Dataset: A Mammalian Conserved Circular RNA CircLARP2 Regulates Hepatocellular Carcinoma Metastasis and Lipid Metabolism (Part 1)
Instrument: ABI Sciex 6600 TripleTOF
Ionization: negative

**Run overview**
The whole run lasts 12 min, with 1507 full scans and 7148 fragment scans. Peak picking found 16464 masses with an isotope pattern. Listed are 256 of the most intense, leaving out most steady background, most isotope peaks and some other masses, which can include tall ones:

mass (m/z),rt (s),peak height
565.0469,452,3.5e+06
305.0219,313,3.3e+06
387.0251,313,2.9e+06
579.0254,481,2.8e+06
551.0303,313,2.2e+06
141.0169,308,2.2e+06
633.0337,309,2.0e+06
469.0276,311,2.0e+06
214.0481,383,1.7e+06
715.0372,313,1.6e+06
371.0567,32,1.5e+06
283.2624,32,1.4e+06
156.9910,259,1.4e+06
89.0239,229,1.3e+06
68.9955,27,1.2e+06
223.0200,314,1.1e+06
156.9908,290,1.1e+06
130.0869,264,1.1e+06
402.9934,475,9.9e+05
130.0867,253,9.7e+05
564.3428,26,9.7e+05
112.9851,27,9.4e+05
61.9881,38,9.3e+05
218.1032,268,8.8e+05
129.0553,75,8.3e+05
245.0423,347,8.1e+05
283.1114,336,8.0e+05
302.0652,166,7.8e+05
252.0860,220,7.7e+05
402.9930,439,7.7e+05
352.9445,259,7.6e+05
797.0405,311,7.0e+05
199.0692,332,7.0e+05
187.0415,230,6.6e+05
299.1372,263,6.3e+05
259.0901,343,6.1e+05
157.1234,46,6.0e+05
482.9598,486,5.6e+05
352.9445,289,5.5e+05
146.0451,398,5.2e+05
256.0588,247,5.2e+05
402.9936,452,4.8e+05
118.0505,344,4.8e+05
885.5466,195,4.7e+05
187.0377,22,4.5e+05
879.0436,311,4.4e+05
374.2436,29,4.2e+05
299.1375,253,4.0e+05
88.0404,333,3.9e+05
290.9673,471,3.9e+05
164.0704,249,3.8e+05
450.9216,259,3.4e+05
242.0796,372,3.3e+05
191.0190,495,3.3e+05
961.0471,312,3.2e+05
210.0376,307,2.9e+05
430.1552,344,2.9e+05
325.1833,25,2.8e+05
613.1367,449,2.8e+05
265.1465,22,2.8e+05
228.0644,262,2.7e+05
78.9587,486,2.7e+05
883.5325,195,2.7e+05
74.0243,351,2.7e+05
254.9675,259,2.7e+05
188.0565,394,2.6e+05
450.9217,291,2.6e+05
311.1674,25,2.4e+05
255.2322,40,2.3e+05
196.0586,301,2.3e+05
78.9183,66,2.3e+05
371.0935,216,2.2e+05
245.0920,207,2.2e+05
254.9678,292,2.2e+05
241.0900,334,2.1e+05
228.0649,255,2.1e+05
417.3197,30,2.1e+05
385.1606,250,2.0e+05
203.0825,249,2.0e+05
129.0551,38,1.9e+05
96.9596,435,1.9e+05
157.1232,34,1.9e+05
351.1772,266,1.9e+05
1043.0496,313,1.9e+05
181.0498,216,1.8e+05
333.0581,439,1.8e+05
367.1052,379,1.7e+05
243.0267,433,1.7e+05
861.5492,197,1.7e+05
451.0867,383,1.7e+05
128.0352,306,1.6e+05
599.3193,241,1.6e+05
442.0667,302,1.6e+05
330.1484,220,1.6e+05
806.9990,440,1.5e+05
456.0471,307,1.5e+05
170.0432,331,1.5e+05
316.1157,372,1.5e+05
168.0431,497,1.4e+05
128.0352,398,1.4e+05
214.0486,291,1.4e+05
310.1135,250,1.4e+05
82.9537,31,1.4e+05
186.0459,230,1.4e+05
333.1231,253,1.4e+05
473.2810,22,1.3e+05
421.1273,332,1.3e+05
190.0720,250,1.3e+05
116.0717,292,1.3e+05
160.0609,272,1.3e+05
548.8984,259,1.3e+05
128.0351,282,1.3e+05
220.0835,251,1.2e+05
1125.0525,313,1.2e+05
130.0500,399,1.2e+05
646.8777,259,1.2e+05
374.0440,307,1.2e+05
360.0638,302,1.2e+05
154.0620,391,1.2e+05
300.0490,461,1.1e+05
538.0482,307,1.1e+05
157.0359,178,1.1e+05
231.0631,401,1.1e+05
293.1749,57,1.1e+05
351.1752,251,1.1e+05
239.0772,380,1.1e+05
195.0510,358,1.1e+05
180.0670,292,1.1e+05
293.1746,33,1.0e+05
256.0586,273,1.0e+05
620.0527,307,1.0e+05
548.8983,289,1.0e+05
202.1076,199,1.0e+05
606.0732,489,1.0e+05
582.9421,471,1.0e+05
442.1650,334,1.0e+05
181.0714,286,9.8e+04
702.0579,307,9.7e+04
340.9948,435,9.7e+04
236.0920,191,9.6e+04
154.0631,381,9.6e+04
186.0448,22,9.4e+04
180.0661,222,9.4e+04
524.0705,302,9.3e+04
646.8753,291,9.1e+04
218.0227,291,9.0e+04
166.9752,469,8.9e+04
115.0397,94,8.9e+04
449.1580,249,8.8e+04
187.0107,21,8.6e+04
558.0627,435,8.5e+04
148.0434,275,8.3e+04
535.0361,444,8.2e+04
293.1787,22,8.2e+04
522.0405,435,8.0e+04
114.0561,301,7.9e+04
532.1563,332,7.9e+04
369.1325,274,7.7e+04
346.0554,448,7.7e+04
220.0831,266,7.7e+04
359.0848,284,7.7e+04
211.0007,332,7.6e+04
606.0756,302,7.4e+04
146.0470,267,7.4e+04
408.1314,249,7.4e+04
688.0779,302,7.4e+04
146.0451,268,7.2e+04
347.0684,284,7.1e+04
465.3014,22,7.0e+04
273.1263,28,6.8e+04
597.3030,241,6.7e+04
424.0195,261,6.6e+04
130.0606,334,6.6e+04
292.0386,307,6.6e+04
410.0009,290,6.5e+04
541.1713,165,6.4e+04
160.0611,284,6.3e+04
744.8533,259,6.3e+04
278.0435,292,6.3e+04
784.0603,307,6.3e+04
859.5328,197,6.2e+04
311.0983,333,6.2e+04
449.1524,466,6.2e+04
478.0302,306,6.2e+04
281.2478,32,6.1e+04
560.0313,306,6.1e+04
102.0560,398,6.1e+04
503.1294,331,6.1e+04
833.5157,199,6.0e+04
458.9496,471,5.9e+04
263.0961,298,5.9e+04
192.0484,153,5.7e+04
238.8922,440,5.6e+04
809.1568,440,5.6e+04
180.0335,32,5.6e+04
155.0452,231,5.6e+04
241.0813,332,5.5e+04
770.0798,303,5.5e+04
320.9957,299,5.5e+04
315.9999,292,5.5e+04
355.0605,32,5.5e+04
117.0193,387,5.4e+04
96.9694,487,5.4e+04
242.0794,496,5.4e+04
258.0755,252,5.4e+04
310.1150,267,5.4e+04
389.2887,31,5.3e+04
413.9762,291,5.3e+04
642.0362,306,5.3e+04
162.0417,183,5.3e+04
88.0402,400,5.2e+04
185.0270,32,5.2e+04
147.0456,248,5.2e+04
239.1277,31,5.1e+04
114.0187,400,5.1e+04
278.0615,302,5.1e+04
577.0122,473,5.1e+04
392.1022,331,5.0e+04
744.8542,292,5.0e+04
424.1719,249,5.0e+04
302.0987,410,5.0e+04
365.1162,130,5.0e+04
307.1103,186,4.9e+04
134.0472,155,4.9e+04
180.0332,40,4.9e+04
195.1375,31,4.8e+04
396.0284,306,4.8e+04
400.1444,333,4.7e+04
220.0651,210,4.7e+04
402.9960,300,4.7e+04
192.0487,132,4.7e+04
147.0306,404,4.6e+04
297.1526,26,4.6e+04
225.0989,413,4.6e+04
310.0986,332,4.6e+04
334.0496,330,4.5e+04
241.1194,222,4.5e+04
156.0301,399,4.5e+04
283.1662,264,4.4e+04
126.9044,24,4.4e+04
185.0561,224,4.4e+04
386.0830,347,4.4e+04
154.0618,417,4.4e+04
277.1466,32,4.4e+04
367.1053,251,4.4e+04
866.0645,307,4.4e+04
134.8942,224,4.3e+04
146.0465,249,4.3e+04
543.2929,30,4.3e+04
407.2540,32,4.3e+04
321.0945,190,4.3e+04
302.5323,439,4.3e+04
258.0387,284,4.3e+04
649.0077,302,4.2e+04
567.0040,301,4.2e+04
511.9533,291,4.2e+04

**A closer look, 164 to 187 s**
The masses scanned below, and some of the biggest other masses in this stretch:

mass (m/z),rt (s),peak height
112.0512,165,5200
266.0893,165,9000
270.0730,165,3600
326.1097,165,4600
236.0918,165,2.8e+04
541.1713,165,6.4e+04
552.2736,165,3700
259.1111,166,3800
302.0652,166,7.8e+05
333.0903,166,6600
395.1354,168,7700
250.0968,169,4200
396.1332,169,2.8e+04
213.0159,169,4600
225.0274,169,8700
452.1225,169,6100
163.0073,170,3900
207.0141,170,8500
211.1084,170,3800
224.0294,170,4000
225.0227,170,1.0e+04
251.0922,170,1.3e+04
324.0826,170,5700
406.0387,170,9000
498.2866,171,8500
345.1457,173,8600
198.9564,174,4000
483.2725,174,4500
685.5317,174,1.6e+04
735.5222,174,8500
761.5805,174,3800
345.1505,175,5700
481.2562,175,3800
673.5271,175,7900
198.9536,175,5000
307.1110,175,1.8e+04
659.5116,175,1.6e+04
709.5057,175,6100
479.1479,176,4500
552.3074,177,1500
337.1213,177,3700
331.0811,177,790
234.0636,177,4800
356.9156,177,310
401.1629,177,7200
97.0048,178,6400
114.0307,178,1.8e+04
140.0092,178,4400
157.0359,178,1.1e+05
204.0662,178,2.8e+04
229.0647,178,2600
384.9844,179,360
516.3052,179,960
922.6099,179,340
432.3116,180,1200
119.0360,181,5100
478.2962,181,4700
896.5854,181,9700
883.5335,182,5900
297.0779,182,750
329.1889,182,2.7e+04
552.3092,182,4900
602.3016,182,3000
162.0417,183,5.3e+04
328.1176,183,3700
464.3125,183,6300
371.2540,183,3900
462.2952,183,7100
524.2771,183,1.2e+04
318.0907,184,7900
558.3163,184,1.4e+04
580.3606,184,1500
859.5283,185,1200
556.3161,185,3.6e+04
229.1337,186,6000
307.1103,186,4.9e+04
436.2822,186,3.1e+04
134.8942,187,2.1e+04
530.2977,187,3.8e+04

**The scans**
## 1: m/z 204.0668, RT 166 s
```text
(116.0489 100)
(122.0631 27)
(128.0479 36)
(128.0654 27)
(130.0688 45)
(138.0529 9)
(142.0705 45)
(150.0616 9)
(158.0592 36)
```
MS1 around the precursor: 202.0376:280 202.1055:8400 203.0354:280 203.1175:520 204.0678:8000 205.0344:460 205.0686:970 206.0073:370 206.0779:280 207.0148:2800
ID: The ion is C11H10NO3-.

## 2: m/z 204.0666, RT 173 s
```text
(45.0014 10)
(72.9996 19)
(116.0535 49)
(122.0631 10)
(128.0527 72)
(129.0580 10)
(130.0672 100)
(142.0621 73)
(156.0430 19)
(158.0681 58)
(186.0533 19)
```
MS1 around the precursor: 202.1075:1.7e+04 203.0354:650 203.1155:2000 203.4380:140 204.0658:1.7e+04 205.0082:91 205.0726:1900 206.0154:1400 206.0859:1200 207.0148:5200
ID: The ion is C11H10NO3-. Some main peaks are unassigned, so the spectrum may be mixed.

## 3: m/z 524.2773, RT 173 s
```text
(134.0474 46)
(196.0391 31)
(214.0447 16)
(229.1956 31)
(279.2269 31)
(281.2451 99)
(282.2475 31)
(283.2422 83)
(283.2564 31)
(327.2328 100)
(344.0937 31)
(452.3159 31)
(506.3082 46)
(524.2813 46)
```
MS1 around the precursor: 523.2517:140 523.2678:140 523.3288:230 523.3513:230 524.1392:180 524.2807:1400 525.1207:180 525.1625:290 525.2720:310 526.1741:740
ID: Lipid: LPE 22:6 (C27H44NO7P, [M-H]-).
Fragment ions:
- 134.0474: C4H8NO4-
- 229.1956: C17H25-
- 283.2422: C21H31-
- 344.0937: C14H19NO7P- (loss of C13H24)
- 524.2813: C27H43NO7P- precursor

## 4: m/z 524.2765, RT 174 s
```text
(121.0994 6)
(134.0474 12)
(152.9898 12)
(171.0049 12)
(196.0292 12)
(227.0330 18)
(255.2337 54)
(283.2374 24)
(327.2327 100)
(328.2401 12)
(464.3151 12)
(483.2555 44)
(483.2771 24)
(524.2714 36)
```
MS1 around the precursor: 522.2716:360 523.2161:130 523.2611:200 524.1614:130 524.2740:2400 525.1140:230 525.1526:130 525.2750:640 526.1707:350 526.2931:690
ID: Lipid: LPE 22:6 (C27H44NO7P, [M-H]-). The chain is known only by its carbons and double bonds.
Fragment ions:
- 134.0474: C4H8NO4-
- 171.0049: C3H8O6P-
- 255.2337: C16H31O2-
- 483.2555: C25H40O7P- (loss of C2H3N)
- 524.2714: C27H43NO7P- precursor

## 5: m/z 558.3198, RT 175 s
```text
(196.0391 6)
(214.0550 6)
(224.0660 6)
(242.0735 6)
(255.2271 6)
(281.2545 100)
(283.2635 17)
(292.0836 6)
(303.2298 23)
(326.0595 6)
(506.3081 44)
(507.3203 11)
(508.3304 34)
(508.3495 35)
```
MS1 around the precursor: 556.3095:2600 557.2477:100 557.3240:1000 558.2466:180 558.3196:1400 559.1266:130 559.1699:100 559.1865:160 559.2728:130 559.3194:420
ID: Best ion formula, uncertain: C26H52ClNO7P-. What was isolated is the M+2 isotope of that ion.

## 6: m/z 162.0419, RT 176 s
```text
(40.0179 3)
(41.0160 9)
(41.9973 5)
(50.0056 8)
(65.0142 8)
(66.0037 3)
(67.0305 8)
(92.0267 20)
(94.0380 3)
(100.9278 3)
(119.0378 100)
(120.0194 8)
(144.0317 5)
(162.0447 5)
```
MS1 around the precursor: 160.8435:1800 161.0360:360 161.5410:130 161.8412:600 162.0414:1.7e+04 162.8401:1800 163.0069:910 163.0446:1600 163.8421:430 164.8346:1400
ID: [M-H]-, C6H5N5O, N=c1nc(O)c2nccnc2[nH]1, Pterin [level 2].
Fragment ions:
- 65.0142: C3HN2- (loss of C3H3N3O)
- 67.0305: C3H3N2- (loss of C3HN3O)
- 119.0378: C5H3N4- (loss of HNCO)

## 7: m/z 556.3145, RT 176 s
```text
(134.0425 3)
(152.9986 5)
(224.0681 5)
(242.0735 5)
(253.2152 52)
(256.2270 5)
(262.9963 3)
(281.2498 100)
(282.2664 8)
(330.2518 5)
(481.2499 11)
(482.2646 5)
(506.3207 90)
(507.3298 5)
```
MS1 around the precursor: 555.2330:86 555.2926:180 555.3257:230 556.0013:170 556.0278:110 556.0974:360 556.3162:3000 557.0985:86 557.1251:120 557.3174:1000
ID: Tentatively the lipid LPC 18:1 (C26H52NO7P, [M+Cl]-). This scan alone may not settle the call.
Fragment ions:
- 253.2152: C16H29O2-
- 256.2270: C15H30NO2-
- 281.2498: C18H33O2-
- 481.2499: C23H43ClO6P- (loss of C3H9NO)

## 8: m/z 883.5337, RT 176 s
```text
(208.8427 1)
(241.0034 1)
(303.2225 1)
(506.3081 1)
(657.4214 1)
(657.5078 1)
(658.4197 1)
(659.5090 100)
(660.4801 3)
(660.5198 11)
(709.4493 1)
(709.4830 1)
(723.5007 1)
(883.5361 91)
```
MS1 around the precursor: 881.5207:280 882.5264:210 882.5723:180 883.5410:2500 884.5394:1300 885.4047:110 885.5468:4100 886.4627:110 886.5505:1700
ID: Likely the lipid PI 38:5 (C47H81O13P, [M-H]-). This scan alone may not settle the call.

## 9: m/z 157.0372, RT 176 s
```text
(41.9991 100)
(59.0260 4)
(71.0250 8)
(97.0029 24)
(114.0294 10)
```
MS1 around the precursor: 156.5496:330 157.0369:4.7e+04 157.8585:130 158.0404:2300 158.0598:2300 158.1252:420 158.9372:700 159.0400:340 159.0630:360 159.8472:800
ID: [M-H]-, C4H6N4O3, NC(=O)NC1NC(=O)NC1=O, Allantoin [level 2]. Compound class: Azoles.
Fragment ions:
- 41.9991: CNO- cyanate
- 71.0250: C2H3N2O- (loss of C2H2N2O2)
- 97.0029: C3HN2O2- (loss of CH4N2O)
- 114.0294: C3H4N3O2- (loss of HNCO)

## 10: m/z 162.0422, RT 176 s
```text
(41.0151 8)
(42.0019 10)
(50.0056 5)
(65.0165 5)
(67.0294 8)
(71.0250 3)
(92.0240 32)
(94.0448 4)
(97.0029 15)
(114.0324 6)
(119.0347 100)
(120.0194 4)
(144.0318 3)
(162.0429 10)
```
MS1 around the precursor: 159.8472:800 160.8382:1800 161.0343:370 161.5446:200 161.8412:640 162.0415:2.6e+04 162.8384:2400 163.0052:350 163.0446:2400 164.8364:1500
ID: Neutral formula C6H5N5O ([M-H]-); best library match Pterin, SMILES N=c1nc(O)c2nccnc2[nH]1. Class: Pteridines and derivatives.
Fragment ions:
- 67.0294: C3H3N2- (loss of C3HN3O)
- 92.0240: C4H2N3- (loss of C2H2N2O)
- 119.0347: C5H3N4- (loss of HNCO)
- 162.0429: C6H4N5O- precursor

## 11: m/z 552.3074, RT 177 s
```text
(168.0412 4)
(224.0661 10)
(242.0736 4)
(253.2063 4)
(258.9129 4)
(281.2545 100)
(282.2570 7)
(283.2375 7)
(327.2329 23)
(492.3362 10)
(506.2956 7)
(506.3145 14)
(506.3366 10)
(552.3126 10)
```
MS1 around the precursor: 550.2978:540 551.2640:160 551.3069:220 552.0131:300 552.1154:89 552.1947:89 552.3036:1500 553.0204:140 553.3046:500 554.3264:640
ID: The ion is C29H47NO7P-. This scan alone may not settle the call. Some main peaks are unassigned, so the spectrum may be mixed.

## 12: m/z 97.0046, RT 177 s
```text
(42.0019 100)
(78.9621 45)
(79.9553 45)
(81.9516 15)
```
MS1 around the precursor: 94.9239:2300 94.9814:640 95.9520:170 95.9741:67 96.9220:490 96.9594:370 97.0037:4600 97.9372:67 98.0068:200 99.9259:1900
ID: Reads as inorganic or metal-containing ion.

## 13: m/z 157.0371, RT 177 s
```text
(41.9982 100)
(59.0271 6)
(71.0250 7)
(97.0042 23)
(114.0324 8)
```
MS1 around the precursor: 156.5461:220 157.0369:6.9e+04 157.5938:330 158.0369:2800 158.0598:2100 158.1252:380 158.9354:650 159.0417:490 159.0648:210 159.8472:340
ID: [M-H]- of Allantoin (C4H6N4O3); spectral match. NC(=O)NC1NC(=O)NC1=O.
Fragment ions:
- 41.9982: CNO- cyanate
- 71.0250: C2H3N2O- (loss of C2H2N2O2)
- 97.0042: C3HN2O2- (loss of CH4N2O)
- 114.0324: C3H4N3O2- (loss of HNCO)

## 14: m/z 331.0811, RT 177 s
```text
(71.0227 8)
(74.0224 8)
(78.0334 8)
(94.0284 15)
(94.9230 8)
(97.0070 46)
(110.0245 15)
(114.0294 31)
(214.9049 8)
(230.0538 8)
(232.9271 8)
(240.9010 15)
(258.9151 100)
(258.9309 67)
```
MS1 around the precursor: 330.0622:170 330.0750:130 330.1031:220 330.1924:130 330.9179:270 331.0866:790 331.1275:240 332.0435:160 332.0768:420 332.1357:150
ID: Best ion formula, uncertain: C17H15O7-. This scan alone may not settle the call. Some main peaks are unassigned, so the spectrum may be mixed.

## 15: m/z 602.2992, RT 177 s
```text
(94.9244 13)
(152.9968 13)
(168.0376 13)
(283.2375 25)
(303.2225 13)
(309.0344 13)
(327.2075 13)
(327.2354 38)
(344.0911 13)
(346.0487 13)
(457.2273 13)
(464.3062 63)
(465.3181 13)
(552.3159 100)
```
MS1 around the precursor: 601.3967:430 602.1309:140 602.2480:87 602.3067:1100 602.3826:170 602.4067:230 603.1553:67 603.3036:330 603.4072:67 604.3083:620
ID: Best ion formula, uncertain: C30H50ClNO7P-. This scan alone may not settle the call.

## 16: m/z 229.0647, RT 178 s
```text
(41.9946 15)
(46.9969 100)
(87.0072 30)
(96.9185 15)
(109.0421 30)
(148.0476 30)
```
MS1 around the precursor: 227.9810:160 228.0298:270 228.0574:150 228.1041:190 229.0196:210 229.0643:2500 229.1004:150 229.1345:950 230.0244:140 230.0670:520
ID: By mass alone: 87.0072 C3H3O3-. Tentative formulas, best first: C9H13N2O3S- 0.37. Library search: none.

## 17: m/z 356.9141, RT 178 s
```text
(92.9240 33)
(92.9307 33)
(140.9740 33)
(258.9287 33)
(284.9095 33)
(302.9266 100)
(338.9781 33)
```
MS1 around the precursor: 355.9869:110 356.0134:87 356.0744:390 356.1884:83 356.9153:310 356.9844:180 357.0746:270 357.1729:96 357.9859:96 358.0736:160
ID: Reads as inorganic or metal-containing ion. The spectrum may be mixed.

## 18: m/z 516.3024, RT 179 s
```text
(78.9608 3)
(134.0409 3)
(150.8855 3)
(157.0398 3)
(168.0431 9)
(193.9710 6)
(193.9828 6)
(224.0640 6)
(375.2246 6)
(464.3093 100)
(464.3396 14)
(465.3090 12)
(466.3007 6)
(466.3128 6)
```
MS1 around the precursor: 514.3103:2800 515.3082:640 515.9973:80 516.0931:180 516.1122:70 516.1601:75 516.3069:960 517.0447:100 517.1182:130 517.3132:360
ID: Best ion formula, uncertain: C24H50ClNO6P-. What was isolated is the M+2 isotope of that ion.

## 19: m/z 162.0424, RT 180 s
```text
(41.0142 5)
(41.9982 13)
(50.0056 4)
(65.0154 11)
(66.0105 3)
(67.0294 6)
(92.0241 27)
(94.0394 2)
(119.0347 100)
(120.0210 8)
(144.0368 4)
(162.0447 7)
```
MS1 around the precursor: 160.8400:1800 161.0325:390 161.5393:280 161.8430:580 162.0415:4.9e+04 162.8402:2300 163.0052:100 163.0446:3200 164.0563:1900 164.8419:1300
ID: Pterin, C6H5N5O, [M-H]-, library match (level 2). SMILES N=c1nc(O)c2nccnc2[nH]1. Belongs to Organoheterocyclic compounds / Pteridines and derivatives.
Fragment ions:
- 41.9982: CNO- (loss of C5H4N4)
- 67.0294: C3H3N2- (loss of C3HN3O)
- 92.0241: C4H2N3- (loss of C2H2N2O)
- 119.0347: C5H3N4- (loss of HNCO)

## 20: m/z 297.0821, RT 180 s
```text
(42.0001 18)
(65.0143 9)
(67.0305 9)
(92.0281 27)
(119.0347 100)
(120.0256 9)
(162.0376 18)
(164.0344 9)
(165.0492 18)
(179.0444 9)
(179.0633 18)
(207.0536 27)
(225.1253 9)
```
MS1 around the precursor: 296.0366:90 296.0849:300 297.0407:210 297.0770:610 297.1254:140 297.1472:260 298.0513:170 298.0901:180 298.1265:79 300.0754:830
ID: [M+HCOO]- of C10H12N4O4; a weak lead is Nebularine, OCC1OC(n2cnc3cncnc32)C(O)C1O or something close to it.
Fragment ions:
- 42.0001: CNO-
- 65.0143: C3HN2-
- 67.0305: C3H3N2-
- 164.0344: C8H6NO3- (loss of C3H7N3O3)
- 179.0444: C8H7N2O3- (loss of C3H6N2O3)
Structure candidates for C10H12N4O4 [M+HCOO]-, most likely first:
- 39% Nebularine, OCC1OC(n2cnc3cncnc32)C(O)C1O
- 61% not listed

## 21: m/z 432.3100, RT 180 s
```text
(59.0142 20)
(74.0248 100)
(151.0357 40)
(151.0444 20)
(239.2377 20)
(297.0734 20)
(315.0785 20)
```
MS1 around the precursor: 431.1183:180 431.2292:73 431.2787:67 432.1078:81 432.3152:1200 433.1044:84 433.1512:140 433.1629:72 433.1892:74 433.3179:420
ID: [M-H]- of C26H43NO4; best candidate, uncertain: Glycolithocholic acid, CC(CCC(=O)NCC(=O)O)C1CCC2C3CCC4CC(O)CCC4(C)C3CCC12C.
Fragment ions:
- 59.0142: C2H3O2-
- 74.0248: C2H4NO2-
- 239.2377: C16H31O- (loss of C10H11NO3)
Structure candidates for C26H43NO4 [M-H]-, most likely first:
- 61% Glycolithocholic acid, CC(CCC(=O)NCC(=O)O)C1CCC2C3CCC4CC(O)CCC4(C)C3CCC12C
- 39% not listed

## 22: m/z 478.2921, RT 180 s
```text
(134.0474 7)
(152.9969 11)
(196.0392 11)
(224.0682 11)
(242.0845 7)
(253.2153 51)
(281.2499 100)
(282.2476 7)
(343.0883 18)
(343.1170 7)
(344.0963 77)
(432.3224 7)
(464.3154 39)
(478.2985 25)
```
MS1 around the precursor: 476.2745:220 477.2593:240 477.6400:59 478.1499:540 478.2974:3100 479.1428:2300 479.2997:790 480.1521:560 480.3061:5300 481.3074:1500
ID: [M-H]- of LPE 18:1, C23H46NO7P (rule-based lipid annotation).
Fragment ions:
- 134.0474: C4H8NO4-
- 152.9969: C3H6O5P-
- 224.0682: C7H15NO5P-
- 253.2153: C16H29O2-
- 281.2499: C18H33O2- (loss of C5H12NO5P)
- 478.2985: C23H45NO7P- precursor

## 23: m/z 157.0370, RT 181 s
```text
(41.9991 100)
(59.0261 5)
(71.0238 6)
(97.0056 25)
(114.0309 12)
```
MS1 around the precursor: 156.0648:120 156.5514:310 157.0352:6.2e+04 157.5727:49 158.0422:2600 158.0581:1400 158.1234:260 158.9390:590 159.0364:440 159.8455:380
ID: Putatively Allantoin (C4H6N4O3, [M-H]-): NC(=O)NC1NC(=O)NC1=O. (Organoheterocyclic compounds / Azoles).
Fragment ions:
- 41.9991: CNO- cyanate
- 71.0238: C2H3N2O- (loss of C2H2N2O2)
- 97.0056: C3HN2O2- (loss of CH4N2O)
- 114.0309: C3H4N3O2- (loss of HNCO)

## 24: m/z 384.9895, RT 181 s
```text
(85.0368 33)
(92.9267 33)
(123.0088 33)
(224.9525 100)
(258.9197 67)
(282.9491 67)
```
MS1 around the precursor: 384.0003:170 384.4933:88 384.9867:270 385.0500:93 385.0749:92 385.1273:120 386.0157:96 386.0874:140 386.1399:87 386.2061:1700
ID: Reads as inorganic or metal-containing ion. The spectrum may be mixed.

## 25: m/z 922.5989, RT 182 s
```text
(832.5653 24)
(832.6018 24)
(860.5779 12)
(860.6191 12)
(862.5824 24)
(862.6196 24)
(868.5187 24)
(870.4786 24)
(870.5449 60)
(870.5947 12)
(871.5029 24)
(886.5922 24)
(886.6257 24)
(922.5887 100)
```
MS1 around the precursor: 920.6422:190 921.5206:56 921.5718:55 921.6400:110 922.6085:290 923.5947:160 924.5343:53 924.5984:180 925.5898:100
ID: Neutral losses: HCl to 886.6257, C2H4O2 to 862.5824. Formula: undetermined. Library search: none.

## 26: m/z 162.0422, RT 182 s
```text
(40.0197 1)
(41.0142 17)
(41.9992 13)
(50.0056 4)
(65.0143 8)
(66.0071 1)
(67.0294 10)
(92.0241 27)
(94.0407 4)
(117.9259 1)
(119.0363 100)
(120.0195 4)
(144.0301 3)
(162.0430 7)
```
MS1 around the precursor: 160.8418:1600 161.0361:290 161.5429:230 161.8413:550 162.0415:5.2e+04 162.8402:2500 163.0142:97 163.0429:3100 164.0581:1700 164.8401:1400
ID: Level 2: Pterin | C6H5N5O | [M-H]- | n1ccnc2c(O)nc(=N)[nH]c12. (Organoheterocyclic compounds > Pteridines and derivatives).
Fragment ions:
- 65.0143: C3HN2- (loss of C3H3N3O)
- 67.0294: C3H3N2- (loss of C3HN3O)
- 92.0241: C4H2N3- (loss of C2H2N2O)
- 94.0407: C4H4N3- (loss of C2N2O)
- 119.0363: C5H3N4- (loss of HNCO)
- 162.0430: C6H4N5O- precursor

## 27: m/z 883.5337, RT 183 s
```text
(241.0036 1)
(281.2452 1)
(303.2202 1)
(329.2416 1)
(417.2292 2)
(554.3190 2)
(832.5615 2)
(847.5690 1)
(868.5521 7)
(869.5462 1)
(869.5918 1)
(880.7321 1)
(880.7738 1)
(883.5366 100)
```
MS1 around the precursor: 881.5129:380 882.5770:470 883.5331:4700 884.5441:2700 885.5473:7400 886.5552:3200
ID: Best ion formula, uncertain: C47H80O13P-.

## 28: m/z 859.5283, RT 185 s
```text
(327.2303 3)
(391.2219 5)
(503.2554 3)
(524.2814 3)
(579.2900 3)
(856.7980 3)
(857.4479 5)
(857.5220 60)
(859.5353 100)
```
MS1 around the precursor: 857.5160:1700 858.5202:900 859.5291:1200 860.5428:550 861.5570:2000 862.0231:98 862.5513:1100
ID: Best ion formula, uncertain: C45H80O13P-. This scan alone may not settle the call.

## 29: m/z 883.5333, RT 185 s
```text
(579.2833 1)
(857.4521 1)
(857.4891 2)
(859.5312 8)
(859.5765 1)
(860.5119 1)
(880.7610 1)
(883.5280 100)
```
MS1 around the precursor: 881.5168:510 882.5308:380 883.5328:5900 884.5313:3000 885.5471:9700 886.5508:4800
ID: Best ion formula, uncertain: C47H80O13P-. This scan alone may not settle the call.

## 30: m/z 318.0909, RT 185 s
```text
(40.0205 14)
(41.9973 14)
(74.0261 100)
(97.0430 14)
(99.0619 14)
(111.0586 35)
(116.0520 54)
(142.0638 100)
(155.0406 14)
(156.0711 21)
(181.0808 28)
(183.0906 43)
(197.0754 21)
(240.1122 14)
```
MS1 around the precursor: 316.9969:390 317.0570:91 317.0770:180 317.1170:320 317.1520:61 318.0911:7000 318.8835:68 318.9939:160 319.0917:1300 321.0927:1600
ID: By mass alone: 74.0261 C2H4NO2-, 40.0205 C2H2N-. Possible markers: 74.0261 (glycinate). Formula: undetermined. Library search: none.

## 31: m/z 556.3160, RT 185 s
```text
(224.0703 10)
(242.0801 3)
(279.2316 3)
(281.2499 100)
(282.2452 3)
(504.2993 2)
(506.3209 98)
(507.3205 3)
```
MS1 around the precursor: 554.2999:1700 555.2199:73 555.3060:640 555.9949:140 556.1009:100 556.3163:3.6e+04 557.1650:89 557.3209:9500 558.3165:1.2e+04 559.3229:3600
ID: Tentatively the lipid LPC 18:1 (C26H52NO7P, [M+Cl]-).
Fragment ions:
- 281.2499: C18H33O2-

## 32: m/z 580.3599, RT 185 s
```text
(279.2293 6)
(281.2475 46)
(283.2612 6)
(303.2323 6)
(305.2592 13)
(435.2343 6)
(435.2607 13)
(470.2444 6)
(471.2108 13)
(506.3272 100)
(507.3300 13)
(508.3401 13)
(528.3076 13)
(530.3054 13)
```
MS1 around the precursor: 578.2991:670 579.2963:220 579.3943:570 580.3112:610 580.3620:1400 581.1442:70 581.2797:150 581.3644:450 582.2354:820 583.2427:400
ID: Appears at about the same time as scan 7, and together they fit one molecule, C26H52NO7P, as [M+Cl]- there and [M+CH3COO]- here. Likely the lipid LPC 18:1 (C26H52NO7P, [M+CH3COO]-). This scan alone may not settle the call.
Fragment ions:
- 281.2475: C18H33O2-
- 283.2612: C18H35O2-
- 303.2323: C20H31O2-
- 506.3272: C25H49NO7P- (loss of C3H6O2)
- 508.3401: C25H51NO7P- (loss of C3H4O2)
- 528.3076: C27H47NO7P-

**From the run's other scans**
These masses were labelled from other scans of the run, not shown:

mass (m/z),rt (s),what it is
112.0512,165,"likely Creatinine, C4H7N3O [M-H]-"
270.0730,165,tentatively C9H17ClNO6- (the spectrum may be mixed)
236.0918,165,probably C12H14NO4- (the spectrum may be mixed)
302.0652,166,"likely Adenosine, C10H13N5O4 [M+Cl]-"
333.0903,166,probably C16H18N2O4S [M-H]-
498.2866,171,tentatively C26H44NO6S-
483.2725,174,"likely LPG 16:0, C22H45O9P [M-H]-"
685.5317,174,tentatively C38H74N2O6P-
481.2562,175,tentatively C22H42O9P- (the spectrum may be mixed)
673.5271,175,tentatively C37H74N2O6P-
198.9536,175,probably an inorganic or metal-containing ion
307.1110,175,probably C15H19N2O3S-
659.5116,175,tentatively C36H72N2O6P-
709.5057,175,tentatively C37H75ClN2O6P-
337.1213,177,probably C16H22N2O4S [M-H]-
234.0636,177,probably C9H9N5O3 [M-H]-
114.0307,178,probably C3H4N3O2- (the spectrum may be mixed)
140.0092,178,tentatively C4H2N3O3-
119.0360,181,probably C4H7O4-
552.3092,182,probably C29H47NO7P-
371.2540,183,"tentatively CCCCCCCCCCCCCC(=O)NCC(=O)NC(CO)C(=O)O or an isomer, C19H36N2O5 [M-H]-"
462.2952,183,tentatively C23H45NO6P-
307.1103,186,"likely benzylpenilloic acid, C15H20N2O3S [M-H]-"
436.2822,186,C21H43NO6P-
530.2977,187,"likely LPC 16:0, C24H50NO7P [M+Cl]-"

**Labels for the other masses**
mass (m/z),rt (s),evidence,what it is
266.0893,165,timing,probably [M-H]- of the molecule that gives 302.0652 (likely Adenosine)
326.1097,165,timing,probably [M+CH3COO]- of the molecule that gives 302.0652 (likely Adenosine)
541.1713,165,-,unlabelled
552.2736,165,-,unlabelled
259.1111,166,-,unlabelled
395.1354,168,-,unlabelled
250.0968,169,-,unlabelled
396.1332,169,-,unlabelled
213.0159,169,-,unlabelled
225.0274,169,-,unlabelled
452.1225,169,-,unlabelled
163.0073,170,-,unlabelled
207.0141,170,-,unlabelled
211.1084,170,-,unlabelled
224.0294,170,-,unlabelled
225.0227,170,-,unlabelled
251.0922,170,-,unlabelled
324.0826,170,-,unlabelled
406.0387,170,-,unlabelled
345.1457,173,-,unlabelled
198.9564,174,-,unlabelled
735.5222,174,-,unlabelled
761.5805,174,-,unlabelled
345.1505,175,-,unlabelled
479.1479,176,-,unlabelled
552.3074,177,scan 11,probably C29H47NO7P- (the spectrum may be mixed)
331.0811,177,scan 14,tentatively C17H15O7- (the spectrum may be mixed)
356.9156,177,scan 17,probably an inorganic or metal-containing ion
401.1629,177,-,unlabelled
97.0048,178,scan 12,probably an inorganic or metal-containing ion
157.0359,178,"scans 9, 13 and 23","putatively Allantoin, C4H6N4O3 [M-H]-"
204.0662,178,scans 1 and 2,probably C11H10NO3-
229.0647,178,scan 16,unlabelled
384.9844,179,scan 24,probably an inorganic or metal-containing ion
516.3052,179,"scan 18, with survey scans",probably an isotope peak of 514.3088
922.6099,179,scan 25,unlabelled
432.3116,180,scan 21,"tentatively Glycolithocholic acid, C26H43NO4 [M-H]-"
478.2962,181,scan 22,"LPE 18:1, C23H46NO7P [M-H]-"
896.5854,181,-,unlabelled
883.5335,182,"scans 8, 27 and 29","likely PI 38:5, C47H81O13P [M-H]-"
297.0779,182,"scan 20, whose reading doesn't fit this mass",unlabelled
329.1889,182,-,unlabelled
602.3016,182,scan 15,tentatively C30H50ClNO7P-
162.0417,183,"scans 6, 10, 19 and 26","putatively Pterin, C6H5N5O [M-H]-"
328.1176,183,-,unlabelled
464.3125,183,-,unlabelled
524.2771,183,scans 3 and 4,"LPE 22:6, C27H44NO7P [M-H]-"
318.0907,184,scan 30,unlabelled
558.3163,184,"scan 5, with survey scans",probably an isotope peak of 556.3161
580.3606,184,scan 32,"likely LPC 18:1, C26H52NO7P [M+CH3COO]-"
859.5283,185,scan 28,tentatively C45H80O13P-
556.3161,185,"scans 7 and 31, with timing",probably [M+Cl]- of the molecule that gives 580.3606 (likely LPC 18:1)
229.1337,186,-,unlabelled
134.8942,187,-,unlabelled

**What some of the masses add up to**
- At 166 s, 3 masses probably come from one molecule, likely Adenosine (C10H13N5O4): 302.0652 [M+Cl]-, 266.0893 [M-H]- and 326.1097 [M+CH3COO]-.
- At 184 s, 2 masses probably come from one molecule, likely LPC 18:1 (C26H52NO7P): 580.3606 [M+CH3COO]- and 556.3161 [M+Cl]-.